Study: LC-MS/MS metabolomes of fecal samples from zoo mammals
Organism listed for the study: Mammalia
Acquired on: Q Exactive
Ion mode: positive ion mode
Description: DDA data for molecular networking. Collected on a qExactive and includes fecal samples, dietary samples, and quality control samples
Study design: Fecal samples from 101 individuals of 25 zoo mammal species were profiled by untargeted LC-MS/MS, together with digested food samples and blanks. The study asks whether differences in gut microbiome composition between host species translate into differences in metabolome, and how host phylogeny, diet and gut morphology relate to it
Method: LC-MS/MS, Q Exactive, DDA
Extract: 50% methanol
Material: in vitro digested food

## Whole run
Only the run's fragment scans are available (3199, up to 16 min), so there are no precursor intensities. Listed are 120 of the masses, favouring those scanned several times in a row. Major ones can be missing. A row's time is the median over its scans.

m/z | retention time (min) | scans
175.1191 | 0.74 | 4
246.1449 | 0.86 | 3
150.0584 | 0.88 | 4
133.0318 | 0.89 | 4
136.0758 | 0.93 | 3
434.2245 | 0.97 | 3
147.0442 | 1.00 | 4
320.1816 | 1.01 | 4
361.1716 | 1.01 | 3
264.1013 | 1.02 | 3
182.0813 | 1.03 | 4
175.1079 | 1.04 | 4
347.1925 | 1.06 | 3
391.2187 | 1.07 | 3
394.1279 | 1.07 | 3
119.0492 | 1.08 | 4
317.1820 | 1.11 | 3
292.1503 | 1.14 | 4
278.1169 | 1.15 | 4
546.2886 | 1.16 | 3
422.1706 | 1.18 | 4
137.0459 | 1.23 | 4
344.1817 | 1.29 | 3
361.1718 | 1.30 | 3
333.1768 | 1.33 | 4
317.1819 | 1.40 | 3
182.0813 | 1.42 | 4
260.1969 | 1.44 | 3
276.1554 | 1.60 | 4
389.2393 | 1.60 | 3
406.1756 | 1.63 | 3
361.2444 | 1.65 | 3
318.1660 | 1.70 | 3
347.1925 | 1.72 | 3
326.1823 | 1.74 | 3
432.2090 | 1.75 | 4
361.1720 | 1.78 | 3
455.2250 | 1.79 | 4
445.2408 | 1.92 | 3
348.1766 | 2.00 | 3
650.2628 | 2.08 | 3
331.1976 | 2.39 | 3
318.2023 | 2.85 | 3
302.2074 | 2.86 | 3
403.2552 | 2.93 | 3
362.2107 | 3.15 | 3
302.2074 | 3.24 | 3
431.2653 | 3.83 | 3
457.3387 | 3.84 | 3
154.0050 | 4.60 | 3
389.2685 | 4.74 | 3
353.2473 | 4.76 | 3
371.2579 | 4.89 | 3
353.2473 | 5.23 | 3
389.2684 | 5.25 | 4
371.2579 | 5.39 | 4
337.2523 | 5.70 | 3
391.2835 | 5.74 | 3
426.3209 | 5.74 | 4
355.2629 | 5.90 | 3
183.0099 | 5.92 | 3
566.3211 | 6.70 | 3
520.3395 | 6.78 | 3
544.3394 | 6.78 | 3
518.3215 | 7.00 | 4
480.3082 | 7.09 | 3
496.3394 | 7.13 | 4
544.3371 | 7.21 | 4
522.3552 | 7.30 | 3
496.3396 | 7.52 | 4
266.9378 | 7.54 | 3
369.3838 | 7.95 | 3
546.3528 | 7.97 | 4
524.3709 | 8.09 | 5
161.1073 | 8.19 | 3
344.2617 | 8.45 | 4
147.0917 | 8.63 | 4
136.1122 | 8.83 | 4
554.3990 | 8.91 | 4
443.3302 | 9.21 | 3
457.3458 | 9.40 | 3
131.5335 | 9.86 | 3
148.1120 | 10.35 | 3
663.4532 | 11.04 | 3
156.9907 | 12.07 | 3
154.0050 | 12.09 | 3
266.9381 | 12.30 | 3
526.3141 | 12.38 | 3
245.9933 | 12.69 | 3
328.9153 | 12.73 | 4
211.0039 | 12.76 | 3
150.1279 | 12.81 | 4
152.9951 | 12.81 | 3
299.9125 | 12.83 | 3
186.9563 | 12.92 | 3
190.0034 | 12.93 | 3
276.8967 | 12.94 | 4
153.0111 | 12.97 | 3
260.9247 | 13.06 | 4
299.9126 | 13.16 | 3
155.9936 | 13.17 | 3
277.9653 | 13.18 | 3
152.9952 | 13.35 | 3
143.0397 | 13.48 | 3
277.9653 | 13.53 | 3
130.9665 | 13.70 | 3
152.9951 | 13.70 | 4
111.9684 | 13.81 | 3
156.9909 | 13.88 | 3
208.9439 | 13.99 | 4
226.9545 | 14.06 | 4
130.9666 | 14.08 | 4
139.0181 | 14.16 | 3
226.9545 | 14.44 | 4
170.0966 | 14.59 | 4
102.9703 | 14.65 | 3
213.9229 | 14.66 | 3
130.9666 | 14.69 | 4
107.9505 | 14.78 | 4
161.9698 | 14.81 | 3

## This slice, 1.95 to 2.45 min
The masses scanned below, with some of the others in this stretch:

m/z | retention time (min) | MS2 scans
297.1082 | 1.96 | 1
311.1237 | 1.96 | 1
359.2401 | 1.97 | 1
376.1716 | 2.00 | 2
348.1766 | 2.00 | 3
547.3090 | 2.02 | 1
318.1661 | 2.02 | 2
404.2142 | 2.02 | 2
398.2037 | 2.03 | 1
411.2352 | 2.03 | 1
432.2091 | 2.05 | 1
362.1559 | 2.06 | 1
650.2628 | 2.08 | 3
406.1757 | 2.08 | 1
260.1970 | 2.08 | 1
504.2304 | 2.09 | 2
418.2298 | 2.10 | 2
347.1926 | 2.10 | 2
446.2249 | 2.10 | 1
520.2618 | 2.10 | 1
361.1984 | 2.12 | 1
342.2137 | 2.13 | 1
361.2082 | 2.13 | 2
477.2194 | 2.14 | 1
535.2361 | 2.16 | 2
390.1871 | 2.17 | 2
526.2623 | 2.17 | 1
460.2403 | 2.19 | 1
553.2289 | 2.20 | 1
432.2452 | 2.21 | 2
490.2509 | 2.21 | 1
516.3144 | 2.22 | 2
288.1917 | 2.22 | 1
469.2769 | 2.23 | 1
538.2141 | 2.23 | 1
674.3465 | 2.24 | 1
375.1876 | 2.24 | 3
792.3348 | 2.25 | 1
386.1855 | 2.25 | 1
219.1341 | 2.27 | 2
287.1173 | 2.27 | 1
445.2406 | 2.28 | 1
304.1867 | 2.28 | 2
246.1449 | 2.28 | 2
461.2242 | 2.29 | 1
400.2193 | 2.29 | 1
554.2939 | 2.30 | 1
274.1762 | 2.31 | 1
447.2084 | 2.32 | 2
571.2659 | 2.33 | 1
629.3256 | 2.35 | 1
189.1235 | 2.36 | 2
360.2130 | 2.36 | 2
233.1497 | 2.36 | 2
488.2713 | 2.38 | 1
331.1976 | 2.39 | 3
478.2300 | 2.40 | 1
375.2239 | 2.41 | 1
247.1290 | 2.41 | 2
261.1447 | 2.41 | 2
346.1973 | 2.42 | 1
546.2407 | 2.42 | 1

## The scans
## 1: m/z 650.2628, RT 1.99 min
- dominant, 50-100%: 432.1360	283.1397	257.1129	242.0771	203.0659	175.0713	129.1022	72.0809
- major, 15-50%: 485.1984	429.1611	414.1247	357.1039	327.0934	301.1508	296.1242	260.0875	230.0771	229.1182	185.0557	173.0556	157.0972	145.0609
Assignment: Small ions: 173.0556 C6H9N2O4+, 157.0972 C7H13N2O2+, 145.0609 C5H9N2O3+, 129.1022 C6H13N2O+, 72.0809 C4H10N+.

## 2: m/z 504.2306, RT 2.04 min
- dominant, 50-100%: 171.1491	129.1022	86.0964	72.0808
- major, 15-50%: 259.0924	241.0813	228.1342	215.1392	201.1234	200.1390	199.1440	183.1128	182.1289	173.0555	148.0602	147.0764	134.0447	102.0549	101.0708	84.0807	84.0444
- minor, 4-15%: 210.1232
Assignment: Best ion formula, uncertain: C20H34N5O10+. This scan alone may not settle the call.
Peaks: 259.0924 = C10H15N2O6+ | 241.0813 = C10H13N2O5+ | 228.1342 = C10H18N3O3+ | 215.1392 = C10H19N2O3+ | 210.1232 = C10H16N3O2+ | 201.1234 = C9H17N2O3+ | 200.1390 = C9H18N3O2+ | 199.1440 = C10H19N2O2+ | 183.1128 = C9H15N2O2+ | 182.1289 = C9H16N3O+ | 173.0555 = C6H9N2O4+ | 171.1491 = C9H19N2O+ | 148.0602 = C5H10NO4+ | 147.0764 = C5H11N2O3+ | 134.0447 = C4H8NO4+ | 129.1022 = C6H13N2O+ | 102.0549 = C4H8NO2+ | 101.0708 = C4H9N2O+ | 86.0964 = C5H12N+ | 84.0807 = C5H10N+ | 84.0444 = C4H6NO+ | 72.0808 = C4H10N+

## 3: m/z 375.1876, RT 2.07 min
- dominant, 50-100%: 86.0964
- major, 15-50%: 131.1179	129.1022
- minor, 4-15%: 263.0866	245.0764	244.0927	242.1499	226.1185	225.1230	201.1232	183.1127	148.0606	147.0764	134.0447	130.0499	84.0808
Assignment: Tentatively Leu-Asp-Gln, CC(C)CC(N)C(=O)NC(CC(=O)O)C(=O)NC(CCC(N)=O)C(=O)O or a related isomer (C15H26N4O7, [M+H]+).
Peaks: 263.0866 = C9H15N2O7+ | 245.0764 = C9H13N2O6+ | 244.0927 = C9H14N3O5+ | 242.1499 = C11H20N3O3+ | 226.1185 = C10H16N3O3+ | 225.1230 = C11H17N2O3+ | 201.1232 = C9H17N2O3+ | 183.1127 = C9H15N2O2+ | 148.0606 = C5H10NO4+ | 147.0764 = C5H11N2O3+ | 134.0447 = C4H8NO4+ | 131.1179 = C6H15N2O+ | 130.0499 = C5H8NO3+ | 129.1022 = C6H13N2O+ | 86.0964 = C5H12N+ | 84.0808 = C5H10N+

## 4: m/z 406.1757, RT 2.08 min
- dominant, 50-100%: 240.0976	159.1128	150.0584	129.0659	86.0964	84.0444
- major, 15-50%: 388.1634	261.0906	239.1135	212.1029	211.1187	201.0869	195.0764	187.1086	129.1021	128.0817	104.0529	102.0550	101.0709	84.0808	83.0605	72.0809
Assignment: Ion C15H28N5O6S+, likely [M+H]+ of C15H27N5O6S; structure open.
Structure candidates for C15H27N5O6S [M+H]+, most likely first: Gln-Gln-Met, CSCCC(NC(=O)C(CCC(N)=O)NC(=O)C(N)CCC(N)=O)C(=O)O 48% | not listed 52%
Peaks: 261.0906 = C10H17N2O4S+ | 240.0976 = C10H14N3O4+ | 239.1135 = C10H15N4O3+ | 212.1029 = C9H14N3O3+ | 211.1187 = C9H15N4O2+ | 201.0869 = C8H13N2O4+ | 195.0764 = C9H11N2O3+ | 187.1086 = C8H15N2O3+ | 159.1128 = C7H15N2O2+ | 150.0584 = C5H12NO2S+ | 129.1021 = C6H13N2O+ | 129.0659 = C5H9N2O2+ | 128.0817 = C5H10N3O+ | 104.0529 = C4H10NS+ | 102.0550 = C4H8NO2+ | 101.0709 = C4H9N2O+ | 86.0964 = C5H12N+ | 84.0808 = C5H10N+ | 84.0444 = C4H6NO+ | 83.0605 = C4H7N2+ | 72.0809 = C4H10N+

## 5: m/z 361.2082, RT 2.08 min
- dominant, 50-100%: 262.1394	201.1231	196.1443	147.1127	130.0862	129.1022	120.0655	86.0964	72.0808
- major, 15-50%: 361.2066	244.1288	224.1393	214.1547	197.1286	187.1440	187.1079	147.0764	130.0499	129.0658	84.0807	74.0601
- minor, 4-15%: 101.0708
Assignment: Best ion formula, uncertain: C15H29N4O6+.
Structure candidates for C15H28N4O6 [M+H]+, most likely first: valylaspartyllysine, CC(C)C(N)C(=O)NC(CC(=O)O)C(=O)NC(CCCCN)C(=O)O 19% | aspartylvalyllysine, CC(C)C(NC(=O)C(N)CC(=O)O)C(=O)NC(CCCCN)C(=O)O 9% | Thr-Leu-Gln, CC(C)CC(NC(=O)C(N)C(C)O)C(=O)NC(CCC(N)=O)C(=O)O 6% | Thr-Ile-Gln, CCC(C)C(NC(=O)C(N)C(C)O)C(=O)NC(CCC(N)=O)C(=O)O 4% | not listed 62%
Peaks: 361.2066 = C15H29N4O6+ precursor | 262.1394 = C10H20N3O5+ | 244.1288 = C10H18N3O4+ | 224.1393 = C11H18N3O2+ | 214.1547 = C10H20N3O2+ | 201.1231 = C9H17N2O3+ | 197.1286 = C10H17N2O2+ | 196.1443 = C10H18N3O+ | 187.1440 = C9H19N2O2+ | 187.1079 = C8H15N2O3+ | 147.1127 = C6H15N2O2+ | 147.0764 = C5H11N2O3+ | 130.0862 = C6H12NO2+ | 130.0499 = C5H8NO3+ | 129.1022 = C6H13N2O+ | 129.0658 = C5H9N2O2+ | 120.0655 = C4H10NO3+ | 101.0708 = C4H9N2O+ | 86.0964 = C5H12N+ | 84.0807 = C5H10N+ | 74.0601 = C3H8NO+ | 72.0808 = C4H10N+

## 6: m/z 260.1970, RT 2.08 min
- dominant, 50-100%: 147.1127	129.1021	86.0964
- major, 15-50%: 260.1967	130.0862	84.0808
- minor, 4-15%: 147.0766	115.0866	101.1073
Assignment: Ion C12H26N3O3+, likely [M+H]+ of C12H25N3O3; structure open. Class: Carboxylic acids and derivatives.
Structure candidates for C12H25N3O3 [M+H]+, most likely first: isoleucyl-lysine, CCC(C)C(N)C(=O)NC(CCCCN)C(=O)O 20% | leucyllysine, CC(C)CC(N)C(=O)NC(CCCCN)C(=O)O 12% | not listed 68%
Peaks: 260.1967 = C12H26N3O3+ precursor | 147.1127 = C6H15N2O2+ | 147.0766 = C5H11N2O3+ | 130.0862 = C6H12NO2+ | 129.1021 = C6H13N2O+ | 115.0866 = C5H11N2O+ | 101.1073 = C5H13N2+ | 86.0964 = C5H12N+ | 84.0808 = C5H10N+

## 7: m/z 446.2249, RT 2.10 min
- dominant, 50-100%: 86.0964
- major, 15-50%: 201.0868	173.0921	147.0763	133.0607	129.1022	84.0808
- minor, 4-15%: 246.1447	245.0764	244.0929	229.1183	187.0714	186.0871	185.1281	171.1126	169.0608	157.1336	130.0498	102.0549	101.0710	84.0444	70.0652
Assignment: Ion C18H32N5O8+, likely [M+H]+ of C18H31N5O8; structure open.
Peaks: 246.1447 = C10H20N3O4+ | 245.0764 = C9H13N2O6+ | 244.0929 = C9H14N3O5+ | 229.1183 = C10H17N2O4+ | 201.0868 = C8H13N2O4+ | 187.0714 = C7H11N2O4+ | 186.0871 = C7H12N3O3+ | 185.1281 = C9H17N2O2+ | 173.0921 = C7H13N2O3+ | 171.1126 = C8H15N2O2+ | 169.0608 = C7H9N2O3+ | 157.1336 = C8H17N2O+ | 147.0763 = C5H11N2O3+ | 133.0607 = C4H9N2O3+ | 130.0498 = C5H8NO3+ | 129.1022 = C6H13N2O+ | 102.0549 = C4H8NO2+ | 101.0710 = C4H9N2O+ | 86.0964 = C5H12N+ | 84.0808 = C5H10N+ | 84.0444 = C4H6NO+ | 70.0652 = C4H8N+

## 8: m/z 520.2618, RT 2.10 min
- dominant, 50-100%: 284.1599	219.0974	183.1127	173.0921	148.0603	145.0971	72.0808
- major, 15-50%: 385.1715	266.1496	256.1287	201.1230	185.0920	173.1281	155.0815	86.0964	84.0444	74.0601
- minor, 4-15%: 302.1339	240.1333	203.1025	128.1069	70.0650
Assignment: Small ions: 173.1281 C8H17N2O2+, 173.0921 C7H13N2O3+, 155.0815 C7H11N2O2+, 148.0603 C5H10NO4+, 145.0971 C6H13N2O2+, 128.1069 C7H14NO+, 86.0964 C5H12N+, 84.0444 C4H6NO+, 74.0601 C3H8NO+, 72.0808 C4H10N+, 70.0650 C4H8N+. Often a marker: 86.0964 (leucine or isoleucine immonium), 84.0444 (glutamate or glutamine fragment); isomers are possible. Ranked ion formulas (unconfirmed): C21H38N5O10+, score 0.12.

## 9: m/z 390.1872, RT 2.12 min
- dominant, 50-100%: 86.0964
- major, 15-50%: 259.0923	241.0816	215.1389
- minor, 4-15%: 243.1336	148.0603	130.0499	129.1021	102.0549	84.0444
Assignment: Tentatively Leu-Glu-Glu, CC(C)CC(N)C(=O)NC(CCC(=O)O)C(=O)NC(CCC(=O)O)C(=O)O or a related isomer (C16H27N3O8, [M+H]+). Class: Polypeptides.
Structure candidates for C16H27N3O8 [M+H]+, most likely first: Leu-Glu-Glu, CC(C)CC(N)C(=O)NC(CCC(=O)O)C(=O)NC(CCC(=O)O)C(=O)O 40% | Ile-Glu-Glu, CCC(C)C(N)C(=O)NC(CCC(=O)O)C(=O)NC(CCC(=O)O)C(=O)O 6% | not listed 54%
Peaks: 259.0923 = C10H15N2O6+ | 243.1336 = C11H19N2O4+ | 241.0816 = C10H13N2O5+ | 215.1389 = C10H19N2O3+ | 148.0603 = C5H10NO4+ | 130.0499 = C5H8NO3+ | 129.1021 = C6H13N2O+ | 102.0549 = C4H8NO2+ | 86.0964 = C5H12N+ | 84.0444 = C4H6NO+

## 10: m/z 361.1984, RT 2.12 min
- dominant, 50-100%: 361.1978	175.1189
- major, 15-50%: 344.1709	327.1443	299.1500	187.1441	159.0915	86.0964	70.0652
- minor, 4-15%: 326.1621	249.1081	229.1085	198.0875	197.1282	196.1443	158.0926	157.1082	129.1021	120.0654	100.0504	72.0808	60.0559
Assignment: Tentatively tryptophylarginine, NC(N)=NCCCC(NC(=O)C(N)Cc1c[nH]c2ccccc12)C(=O)O or a related isomer (C17H24N6O3, [M+H]+). Class: Carboxylic acids and derivatives.
Peaks: 361.1978 = C17H25N6O3+ precursor | 344.1709 = C17H22N5O3+ | 326.1621 = C17H20N5O2+ | 299.1500 = C16H19N4O2+ | 229.1085 = C12H13N4O+ | 198.0875 = C8H12N3O3+ | 197.1282 = C10H17N2O2+ | 196.1443 = C10H18N3O+ | 187.1441 = C9H19N2O2+ | 175.1189 = C6H15N4O2+ | 159.0915 = C10H11N2+ | 158.0926 = C6H12N3O2+ | 157.1082 = C6H13N4O+ | 129.1021 = C6H13N2O+ | 120.0654 = C4H10NO3+ | 100.0504 = C3H6N3O+ | 86.0964 = C5H12N+ | 72.0808 = C4H10N+ | 70.0652 = C4H8N+

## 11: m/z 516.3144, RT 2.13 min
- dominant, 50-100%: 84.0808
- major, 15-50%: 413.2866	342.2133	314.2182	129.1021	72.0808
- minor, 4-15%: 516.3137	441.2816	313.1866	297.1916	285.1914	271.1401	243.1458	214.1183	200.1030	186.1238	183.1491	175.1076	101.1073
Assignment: Best ion formula, uncertain: C22H42N7O7+.
Peaks: 516.3137 = C22H42N7O7+ precursor | 441.2816 = C20H37N6O5+ | 413.2866 = C19H37N6O4+ | 342.2133 = C15H28N5O4+ | 314.2182 = C14H28N5O3+ | 313.1866 = C14H25N4O4+ | 285.1914 = C13H25N4O3+ | 271.1401 = C11H19N4O4+ | 243.1458 = C10H19N4O3+ | 214.1183 = C9H16N3O3+ | 200.1030 = C8H14N3O3+ | 186.1238 = C8H16N3O2+ | 183.1491 = C10H19N2O+ | 175.1076 = C7H15N2O3+ | 129.1021 = C6H13N2O+ | 101.1073 = C5H13N2+ | 84.0808 = C5H10N+ | 72.0808 = C4H10N+

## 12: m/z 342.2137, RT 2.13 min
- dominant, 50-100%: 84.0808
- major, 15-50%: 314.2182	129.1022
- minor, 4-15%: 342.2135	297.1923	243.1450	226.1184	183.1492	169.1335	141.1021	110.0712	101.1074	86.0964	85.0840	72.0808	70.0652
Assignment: Best ion formula, uncertain: C15H28N5O4+.
Peaks: 342.2135 = C15H28N5O4+ precursor | 314.2182 = C14H28N5O3+ | 297.1923 = C14H25N4O3+ | 243.1450 = C10H19N4O3+ | 226.1184 = C10H16N3O3+ | 183.1492 = C10H19N2O+ | 169.1335 = C9H17N2O+ | 141.1021 = C7H13N2O+ | 129.1022 = C6H13N2O+ | 110.0712 = C5H8N3+ | 101.1074 = C5H13N2+ | 86.0964 = C5H12N+ | 84.0808 = C5H10N+ | 72.0808 = C4H10N+ | 70.0652 = C4H8N+

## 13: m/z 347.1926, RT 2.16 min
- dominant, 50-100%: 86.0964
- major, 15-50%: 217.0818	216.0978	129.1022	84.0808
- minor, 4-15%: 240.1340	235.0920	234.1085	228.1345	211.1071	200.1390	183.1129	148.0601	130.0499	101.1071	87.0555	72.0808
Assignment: Tentatively Ile-Asn-Thr, CCC(C)C(N)C(=O)NC(CC(N)=O)C(=O)NC(C(=O)O)C(C)O or a related isomer (C14H26N4O6, [M+H]+). Class: Polypeptides.
Structure candidates for C14H26N4O6 [M+H]+, most likely first: Ile-Asn-Thr, CCC(C)C(N)C(=O)NC(CC(N)=O)C(=O)NC(C(=O)O)C(C)O 42% | Leu-Asn-Thr, CC(C)CC(N)C(=O)NC(CC(N)=O)C(=O)NC(C(=O)O)C(C)O 7% | not listed 51%
Peaks: 240.1340 = C11H18N3O3+ | 235.0920 = C8H15N2O6+ | 234.1085 = C8H16N3O5+ | 228.1345 = C10H18N3O3+ | 217.0818 = C8H13N2O5+ | 216.0978 = C8H14N3O4+ | 211.1071 = C10H15N2O3+ | 200.1390 = C9H18N3O2+ | 183.1129 = C9H15N2O2+ | 148.0601 = C5H10NO4+ | 130.0499 = C5H8NO3+ | 129.1022 = C6H13N2O+ | 101.1071 = C5H13N2+ | 87.0555 = C3H7N2O+ | 86.0964 = C5H12N+ | 84.0808 = C5H10N+ | 72.0808 = C4H10N+

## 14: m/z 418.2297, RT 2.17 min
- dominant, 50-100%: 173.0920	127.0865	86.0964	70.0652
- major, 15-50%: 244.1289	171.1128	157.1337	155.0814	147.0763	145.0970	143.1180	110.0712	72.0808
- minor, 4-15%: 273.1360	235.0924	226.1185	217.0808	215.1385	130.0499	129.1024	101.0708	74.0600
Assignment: Best ion formula, uncertain: C17H32N5O7+.
Peaks: 244.1289 = C10H18N3O4+ | 235.0924 = C8H15N2O6+ | 226.1185 = C10H16N3O3+ | 215.1385 = C10H19N2O3+ | 173.0920 = C7H13N2O3+ | 171.1128 = C8H15N2O2+ | 157.1337 = C8H17N2O+ | 155.0814 = C7H11N2O2+ | 147.0763 = C5H11N2O3+ | 145.0970 = C6H13N2O2+ | 143.1180 = C7H15N2O+ | 130.0499 = C5H8NO3+ | 129.1024 = C6H13N2O+ | 127.0865 = C6H11N2O+ | 110.0712 = C5H8N3+ | 101.0708 = C4H9N2O+ | 86.0964 = C5H12N+ | 74.0600 = C3H8NO+ | 72.0808 = C4H10N+ | 70.0652 = C4H8N+

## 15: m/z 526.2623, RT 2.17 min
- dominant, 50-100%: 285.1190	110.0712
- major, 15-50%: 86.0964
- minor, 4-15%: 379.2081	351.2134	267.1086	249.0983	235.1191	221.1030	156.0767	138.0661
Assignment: Ion C22H36N7O8+, likely [M+H]+ of C22H35N7O8; structure open. Class: Polypeptides.
Peaks: 285.1190 = C11H17N4O5+ | 267.1086 = C11H15N4O4+ | 249.0983 = C11H13N4O3+ | 235.1191 = C11H15N4O2+ | 221.1030 = C10H13N4O2+ | 156.0767 = C6H10N3O2+ | 138.0661 = C6H8N3O+ | 110.0712 = C5H8N3+ | 86.0964 = C5H12N+

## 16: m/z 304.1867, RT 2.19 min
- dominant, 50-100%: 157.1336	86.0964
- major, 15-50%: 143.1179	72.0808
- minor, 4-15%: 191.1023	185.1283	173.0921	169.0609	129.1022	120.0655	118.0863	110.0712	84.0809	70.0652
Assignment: Ion C13H26N3O5+, likely [M+H]+ of C13H25N3O5; structure open. Class: Polypeptides.
Structure candidates for C13H25N3O5 [M+H]+, most likely first: Ile-Ala-Thr, CCC(C)C(N)C(=O)NC(C)C(=O)NC(C(=O)O)C(C)O 24% | Leu-Ala-Thr, CC(C)CC(N)C(=O)NC(C)C(=O)NC(C(=O)O)C(C)O 6% | not listed 70%
Peaks: 191.1023 = C7H15N2O4+ | 185.1283 = C9H17N2O2+ | 173.0921 = C7H13N2O3+ | 157.1336 = C8H17N2O+ | 143.1179 = C7H15N2O+ | 129.1022 = C6H13N2O+ | 120.0655 = C4H10NO3+ | 118.0863 = C5H12NO2+ | 110.0712 = C5H8N3+ | 86.0964 = C5H12N+ | 84.0809 = C5H10N+ | 72.0808 = C4H10N+ | 70.0652 = C4H8N+

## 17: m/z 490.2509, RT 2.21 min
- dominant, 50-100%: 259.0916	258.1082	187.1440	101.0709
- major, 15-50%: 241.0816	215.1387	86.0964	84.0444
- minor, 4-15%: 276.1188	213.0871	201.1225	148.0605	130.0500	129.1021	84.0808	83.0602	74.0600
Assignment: Ion C20H36N5O9+, likely [M+H]+ of C20H35N5O9; structure open.
Peaks: 276.1188 = C10H18N3O6+ | 259.0916 = C10H15N2O6+ | 258.1082 = C10H16N3O5+ | 241.0816 = C10H13N2O5+ | 215.1387 = C10H19N2O3+ | 213.0871 = C9H13N2O4+ | 201.1225 = C9H17N2O3+ | 187.1440 = C9H19N2O2+ | 148.0605 = C5H10NO4+ | 130.0500 = C5H8NO3+ | 129.1021 = C6H13N2O+ | 101.0709 = C4H9N2O+ | 86.0964 = C5H12N+ | 84.0808 = C5H10N+ | 84.0444 = C4H6NO+ | 83.0602 = C4H7N2+ | 74.0600 = C3H8NO+

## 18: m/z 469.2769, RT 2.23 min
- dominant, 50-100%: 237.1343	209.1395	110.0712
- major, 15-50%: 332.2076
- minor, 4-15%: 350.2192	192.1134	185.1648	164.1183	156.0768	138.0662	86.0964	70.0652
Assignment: Best ion formula, uncertain: C21H37N6O6+. This ion alone may not settle the call.
Peaks: 350.2192 = C17H28N5O3+ | 237.1343 = C11H17N4O2+ | 209.1395 = C10H17N4O+ | 192.1134 = C10H14N3O+ | 185.1648 = C10H21N2O+ | 164.1183 = C9H14N3+ | 156.0768 = C6H10N3O2+ | 138.0662 = C6H8N3O+ | 110.0712 = C5H8N3+ | 86.0964 = C5H12N+ | 70.0652 = C4H8N+

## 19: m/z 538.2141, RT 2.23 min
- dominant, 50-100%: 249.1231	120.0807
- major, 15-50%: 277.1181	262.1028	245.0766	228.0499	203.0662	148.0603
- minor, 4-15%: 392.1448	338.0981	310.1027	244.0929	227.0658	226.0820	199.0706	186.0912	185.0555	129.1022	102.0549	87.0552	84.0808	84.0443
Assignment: Ion C23H32N5O10+, likely [M+H]+ of C23H31N5O10; structure open.
Structure candidates for C23H31N5O10 [M+H]+, most likely first: NC(=O)CC(NC(=O)C(CCC(=O)O)NC(=O)C(N)Cc1ccccc1)C(=O)NC(CCC(=O)O)C(=O)O (in silico) 22% | not listed 78%
Peaks: 392.1448 = C18H22N3O7+ | 338.0981 = C14H16N3O7+ | 310.1027 = C13H16N3O6+ | 277.1181 = C14H17N2O4+ | 262.1028 = C9H16N3O6+ | 249.1231 = C13H17N2O3+ | 245.0766 = C9H13N2O6+ | 244.0929 = C9H14N3O5+ | 228.0499 = C9H10NO6+ | 227.0658 = C9H11N2O5+ | 226.0820 = C9H12N3O4+ | 203.0662 = C7H11N2O5+ | 199.0706 = C8H11N2O4+ | 186.0912 = C12H12NO+ | 185.0555 = C7H9N2O4+ | 148.0603 = C5H10NO4+ | 129.1022 = C6H13N2O+ | 120.0807 = C8H10N+ | 102.0549 = C4H8NO2+ | 87.0552 = C3H7N2O+ | 84.0808 = C5H10N+ | 84.0443 = C4H6NO+

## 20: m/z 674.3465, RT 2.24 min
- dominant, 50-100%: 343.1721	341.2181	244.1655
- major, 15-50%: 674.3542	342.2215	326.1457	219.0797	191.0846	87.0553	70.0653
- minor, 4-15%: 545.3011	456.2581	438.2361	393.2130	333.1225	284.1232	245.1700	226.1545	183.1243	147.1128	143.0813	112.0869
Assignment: Small ions: 147.1128 C6H15N2O2+, 143.0813 C6H11N2O2+, 112.0869 C5H10N3+, 87.0553 C3H7N2O+, 70.0653 C4H8N+. Often a marker: 70.0653 (proline immonium); isomers are possible.

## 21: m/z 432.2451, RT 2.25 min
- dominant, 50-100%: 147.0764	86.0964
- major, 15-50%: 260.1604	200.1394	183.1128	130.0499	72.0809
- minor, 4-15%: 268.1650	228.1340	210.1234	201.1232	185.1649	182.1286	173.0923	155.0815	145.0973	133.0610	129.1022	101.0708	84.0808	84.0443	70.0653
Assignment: Best ion formula, uncertain: C18H34N5O7+.
Peaks: 268.1650 = C13H22N3O3+ | 260.1604 = C11H22N3O4+ | 228.1340 = C10H18N3O3+ | 210.1234 = C10H16N3O2+ | 201.1232 = C9H17N2O3+ | 200.1394 = C9H18N3O2+ | 185.1649 = C10H21N2O+ | 183.1128 = C9H15N2O2+ | 182.1286 = C9H16N3O+ | 173.0923 = C7H13N2O3+ | 155.0815 = C7H11N2O2+ | 147.0764 = C5H11N2O3+ | 145.0973 = C6H13N2O2+ | 133.0610 = C4H9N2O3+ | 130.0499 = C5H8NO3+ | 129.1022 = C6H13N2O+ | 101.0708 = C4H9N2O+ | 86.0964 = C5H12N+ | 84.0808 = C5H10N+ | 84.0443 = C4H6NO+ | 72.0809 = C4H10N+ | 70.0653 = C4H8N+

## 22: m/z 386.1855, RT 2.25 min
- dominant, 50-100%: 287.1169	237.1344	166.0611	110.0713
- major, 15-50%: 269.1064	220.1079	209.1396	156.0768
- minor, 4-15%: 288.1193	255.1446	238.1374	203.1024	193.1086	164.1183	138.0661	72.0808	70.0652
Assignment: Ion C16H28N5O4S+, likely [M+H]+ of C16H27N5O4S; structure open.
Structure candidates for C16H27N5O4S [M+H]+, most likely first: CSCCC(NC(=O)C(Cc1cnc[nH]1)NC(=O)C(N)C(C)C)C(=O)O 21% | CSCCC(NC(=O)C(NC(=O)C(N)Cc1cnc[nH]1)C(C)C)C(=O)O 9% | CSCCC(N)C(=O)NC(Cc1cnc[nH]1)C(=O)NC(C(=O)O)C(C)C 7% | CSCCC(NC(=O)C(N)Cc1cnc[nH]1)C(=O)NC(C(=O)O)C(C)C 6% | CCCC(N)C(=O)NC(Cc1cnc[nH]1)C(=O)NC(CCSC)C(=O)O (in silico) 3% | not listed 54%
Peaks: 287.1169 = C11H19N4O3S+ | 269.1064 = C11H17N4O2S+ | 255.1446 = C11H19N4O3+ | 237.1344 = C11H17N4O2+ | 220.1079 = C11H14N3O2+ | 209.1396 = C10H17N4O+ | 203.1024 = C8H15N2O4+ | 193.1086 = C9H13N4O+ | 166.0611 = C7H8N3O2+ | 164.1183 = C9H14N3+ | 156.0768 = C6H10N3O2+ | 138.0661 = C6H8N3O+ | 110.0713 = C5H8N3+ | 72.0808 = C4H10N+ | 70.0652 = C4H8N+

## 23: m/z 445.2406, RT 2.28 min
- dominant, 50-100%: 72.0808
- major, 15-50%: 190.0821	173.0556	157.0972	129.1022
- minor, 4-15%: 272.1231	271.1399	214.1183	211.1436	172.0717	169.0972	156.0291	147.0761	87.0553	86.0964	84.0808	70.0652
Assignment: Ion C18H33N6O7+, likely [M+H]+ of C18H32N6O7; structure open.
Peaks: 272.1231 = C11H18N3O5+ | 271.1399 = C11H19N4O4+ | 214.1183 = C9H16N3O3+ | 211.1436 = C11H19N2O2+ | 190.0821 = C6H12N3O4+ | 173.0556 = C6H9N2O4+ | 172.0717 = C6H10N3O3+ | 169.0972 = C8H13N2O2+ | 157.0972 = C7H13N2O2+ | 156.0291 = C6H6NO4+ | 147.0761 = C5H11N2O3+ | 129.1022 = C6H13N2O+ | 87.0553 = C3H7N2O+ | 86.0964 = C5H12N+ | 84.0808 = C5H10N+ | 72.0808 = C4H10N+ | 70.0652 = C4H8N+

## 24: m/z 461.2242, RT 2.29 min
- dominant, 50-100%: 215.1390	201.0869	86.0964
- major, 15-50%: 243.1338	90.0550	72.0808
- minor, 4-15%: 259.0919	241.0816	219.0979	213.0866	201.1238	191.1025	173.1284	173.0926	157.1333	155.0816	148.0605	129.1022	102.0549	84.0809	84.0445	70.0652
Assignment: Ion C19H33N4O9+, likely [M+H]+ of C19H32N4O9; structure open.
Structure candidates for C19H32N4O9 [M+H]+, most likely first: CC(C)CC(N)C(=O)NC(CCC(=O)O)C(=O)NC(CCC(=O)O)C(=O)NC(C)C(=O)O (in silico) 15% | not listed 85%
Peaks: 259.0919 = C10H15N2O6+ | 243.1338 = C11H19N2O4+ | 241.0816 = C10H13N2O5+ | 219.0979 = C8H15N2O5+ | 215.1390 = C10H19N2O3+ | 213.0866 = C9H13N2O4+ | 201.1238 = C9H17N2O3+ | 201.0869 = C8H13N2O4+ | 191.1025 = C7H15N2O4+ | 173.1284 = C8H17N2O2+ | 173.0926 = C7H13N2O3+ | 157.1333 = C8H17N2O+ | 155.0816 = C7H11N2O2+ | 148.0605 = C5H10NO4+ | 129.1022 = C6H13N2O+ | 102.0549 = C4H8NO2+ | 90.0550 = C3H8NO2+ | 86.0964 = C5H12N+ | 84.0809 = C5H10N+ | 84.0445 = C4H6NO+ | 72.0808 = C4H10N+ | 70.0652 = C4H8N+

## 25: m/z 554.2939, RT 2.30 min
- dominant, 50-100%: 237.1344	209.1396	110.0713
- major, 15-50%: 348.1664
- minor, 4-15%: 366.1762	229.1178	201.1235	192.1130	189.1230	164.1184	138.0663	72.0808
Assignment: Ion C24H40N7O8+, likely [M+H]+ of C24H39N7O8; structure open.
Peaks: 366.1762 = C16H24N5O5+ | 237.1344 = C11H17N4O2+ | 229.1178 = C10H17N2O4+ | 209.1396 = C10H17N4O+ | 201.1235 = C9H17N2O3+ | 192.1130 = C10H14N3O+ | 189.1230 = C8H17N2O3+ | 164.1184 = C9H14N3+ | 138.0663 = C6H8N3O+ | 110.0713 = C5H8N3+ | 72.0808 = C4H10N+

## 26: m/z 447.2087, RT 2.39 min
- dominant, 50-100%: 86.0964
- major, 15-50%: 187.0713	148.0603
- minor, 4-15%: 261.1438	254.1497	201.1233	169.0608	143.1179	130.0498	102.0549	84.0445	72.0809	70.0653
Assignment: Ion C18H31N4O9+, likely [M+H]+ of C18H30N4O9; structure open. This scan alone may not settle the call.
Structure candidates for C18H30N4O9 [M+H]+, most likely first: CCC(C)C(N)C(=O)NC(CCC(=O)O)C(=O)NC(CCC(=O)O)C(=O)NCC(=O)O (in silico) 9% | CC(C)CC(N)C(=O)NC(CCC(=O)O)C(=O)NC(CCC(=O)O)C(=O)NCC(=O)O (in silico) 3% | not listed 88%
Peaks: 261.1438 = C11H21N2O5+ | 254.1497 = C12H20N3O3+ | 201.1233 = C9H17N2O3+ | 187.0713 = C7H11N2O4+ | 169.0608 = C7H9N2O3+ | 148.0603 = C5H10NO4+ | 143.1179 = C7H15N2O+ | 130.0498 = C5H8NO3+ | 102.0549 = C4H8NO2+ | 86.0964 = C5H12N+ | 84.0445 = C4H6NO+ | 72.0809 = C4H10N+ | 70.0653 = C4H8N+

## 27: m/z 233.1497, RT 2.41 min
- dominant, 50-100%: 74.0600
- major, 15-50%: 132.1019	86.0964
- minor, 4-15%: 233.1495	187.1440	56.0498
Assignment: Ion C10H21N2O4+, likely [M+H]+ of C10H20N2O4; structure open. Class: Carboxylic acids and derivatives.
Peaks: 233.1495 = C10H21N2O4+ precursor | 187.1440 = C9H19N2O2+ | 132.1019 = C6H14NO2+ | 86.0964 = C5H12N+ | 74.0600 = C3H8NO+ | 56.0498 = C3H6N+

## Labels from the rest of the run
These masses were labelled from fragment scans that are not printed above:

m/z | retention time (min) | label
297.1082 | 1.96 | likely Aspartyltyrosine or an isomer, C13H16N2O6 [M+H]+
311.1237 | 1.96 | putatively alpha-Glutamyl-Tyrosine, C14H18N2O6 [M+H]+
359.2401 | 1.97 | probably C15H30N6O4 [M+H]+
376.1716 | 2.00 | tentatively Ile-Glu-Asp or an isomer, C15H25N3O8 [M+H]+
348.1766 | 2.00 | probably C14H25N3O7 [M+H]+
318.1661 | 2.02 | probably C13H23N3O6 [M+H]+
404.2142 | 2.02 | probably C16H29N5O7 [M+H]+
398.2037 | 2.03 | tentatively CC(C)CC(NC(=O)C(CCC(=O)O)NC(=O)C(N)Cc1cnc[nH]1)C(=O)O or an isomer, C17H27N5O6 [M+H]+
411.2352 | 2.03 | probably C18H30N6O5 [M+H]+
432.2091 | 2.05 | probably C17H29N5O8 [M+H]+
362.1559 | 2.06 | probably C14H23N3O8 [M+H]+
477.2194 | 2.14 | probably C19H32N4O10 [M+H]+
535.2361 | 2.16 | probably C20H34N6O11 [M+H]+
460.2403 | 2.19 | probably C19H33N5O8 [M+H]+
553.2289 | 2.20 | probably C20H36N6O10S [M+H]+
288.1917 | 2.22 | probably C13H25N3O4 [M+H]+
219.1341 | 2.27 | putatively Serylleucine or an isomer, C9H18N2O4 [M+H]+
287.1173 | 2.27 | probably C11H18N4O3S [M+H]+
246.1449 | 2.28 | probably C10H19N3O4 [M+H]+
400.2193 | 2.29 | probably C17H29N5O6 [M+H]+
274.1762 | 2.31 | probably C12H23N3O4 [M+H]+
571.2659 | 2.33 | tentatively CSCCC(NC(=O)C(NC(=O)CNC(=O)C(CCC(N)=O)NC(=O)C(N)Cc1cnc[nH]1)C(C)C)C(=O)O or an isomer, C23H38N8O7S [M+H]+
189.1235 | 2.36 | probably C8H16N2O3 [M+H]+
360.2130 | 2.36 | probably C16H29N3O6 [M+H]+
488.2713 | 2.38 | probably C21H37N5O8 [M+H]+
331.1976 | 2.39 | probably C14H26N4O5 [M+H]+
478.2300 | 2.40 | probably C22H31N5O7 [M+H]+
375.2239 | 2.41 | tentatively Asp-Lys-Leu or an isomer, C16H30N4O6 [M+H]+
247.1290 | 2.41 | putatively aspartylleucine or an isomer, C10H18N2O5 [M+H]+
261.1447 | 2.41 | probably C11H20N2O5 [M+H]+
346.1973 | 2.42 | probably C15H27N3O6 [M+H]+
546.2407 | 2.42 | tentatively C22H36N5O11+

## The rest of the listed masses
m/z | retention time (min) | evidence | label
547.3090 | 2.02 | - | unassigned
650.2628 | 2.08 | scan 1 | unassigned
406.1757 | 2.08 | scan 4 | probably C15H27N5O6S [M+H]+
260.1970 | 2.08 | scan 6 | probably C12H25N3O3 [M+H]+
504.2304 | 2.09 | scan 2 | tentatively C20H34N5O10+
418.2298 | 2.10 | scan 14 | tentatively C17H32N5O7+
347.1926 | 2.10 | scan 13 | tentatively Ile-Asn-Thr or an isomer, C14H26N4O6 [M+H]+
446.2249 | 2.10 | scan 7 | probably C18H31N5O8 [M+H]+
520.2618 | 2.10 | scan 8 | unassigned
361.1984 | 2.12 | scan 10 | tentatively tryptophylarginine or an isomer, C17H24N6O3 [M+H]+
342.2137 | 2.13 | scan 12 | tentatively C15H28N5O4+
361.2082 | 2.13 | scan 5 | tentatively C15H29N4O6+
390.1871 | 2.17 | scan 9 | tentatively Leu-Glu-Glu or an isomer, C16H27N3O8 [M+H]+
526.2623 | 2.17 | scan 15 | probably C22H35N7O8 [M+H]+
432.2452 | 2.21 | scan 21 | tentatively C18H34N5O7+
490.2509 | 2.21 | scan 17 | probably C20H35N5O9 [M+H]+
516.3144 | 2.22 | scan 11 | tentatively C22H42N7O7+
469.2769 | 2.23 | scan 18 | tentatively C21H37N6O6+
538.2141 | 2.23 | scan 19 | probably C23H31N5O10 [M+H]+
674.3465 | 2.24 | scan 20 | unassigned
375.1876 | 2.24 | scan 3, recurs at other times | tentatively Leu-Asp-Gln or an isomer, C15H26N4O7 [M+H]+ (perhaps background, or a peak's tail)
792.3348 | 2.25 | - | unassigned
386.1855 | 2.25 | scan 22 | probably C16H27N5O4S [M+H]+
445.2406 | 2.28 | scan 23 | probably C18H32N6O7 [M+H]+
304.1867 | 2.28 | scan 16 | probably C13H25N3O5 [M+H]+
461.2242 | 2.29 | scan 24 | probably C19H32N4O9 [M+H]+
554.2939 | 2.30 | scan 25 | probably C24H39N7O8 [M+H]+
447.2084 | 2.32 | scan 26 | probably C18H30N4O9 [M+H]+
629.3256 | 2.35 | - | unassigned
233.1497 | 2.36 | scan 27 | probably C10H20N2O4 [M+H]+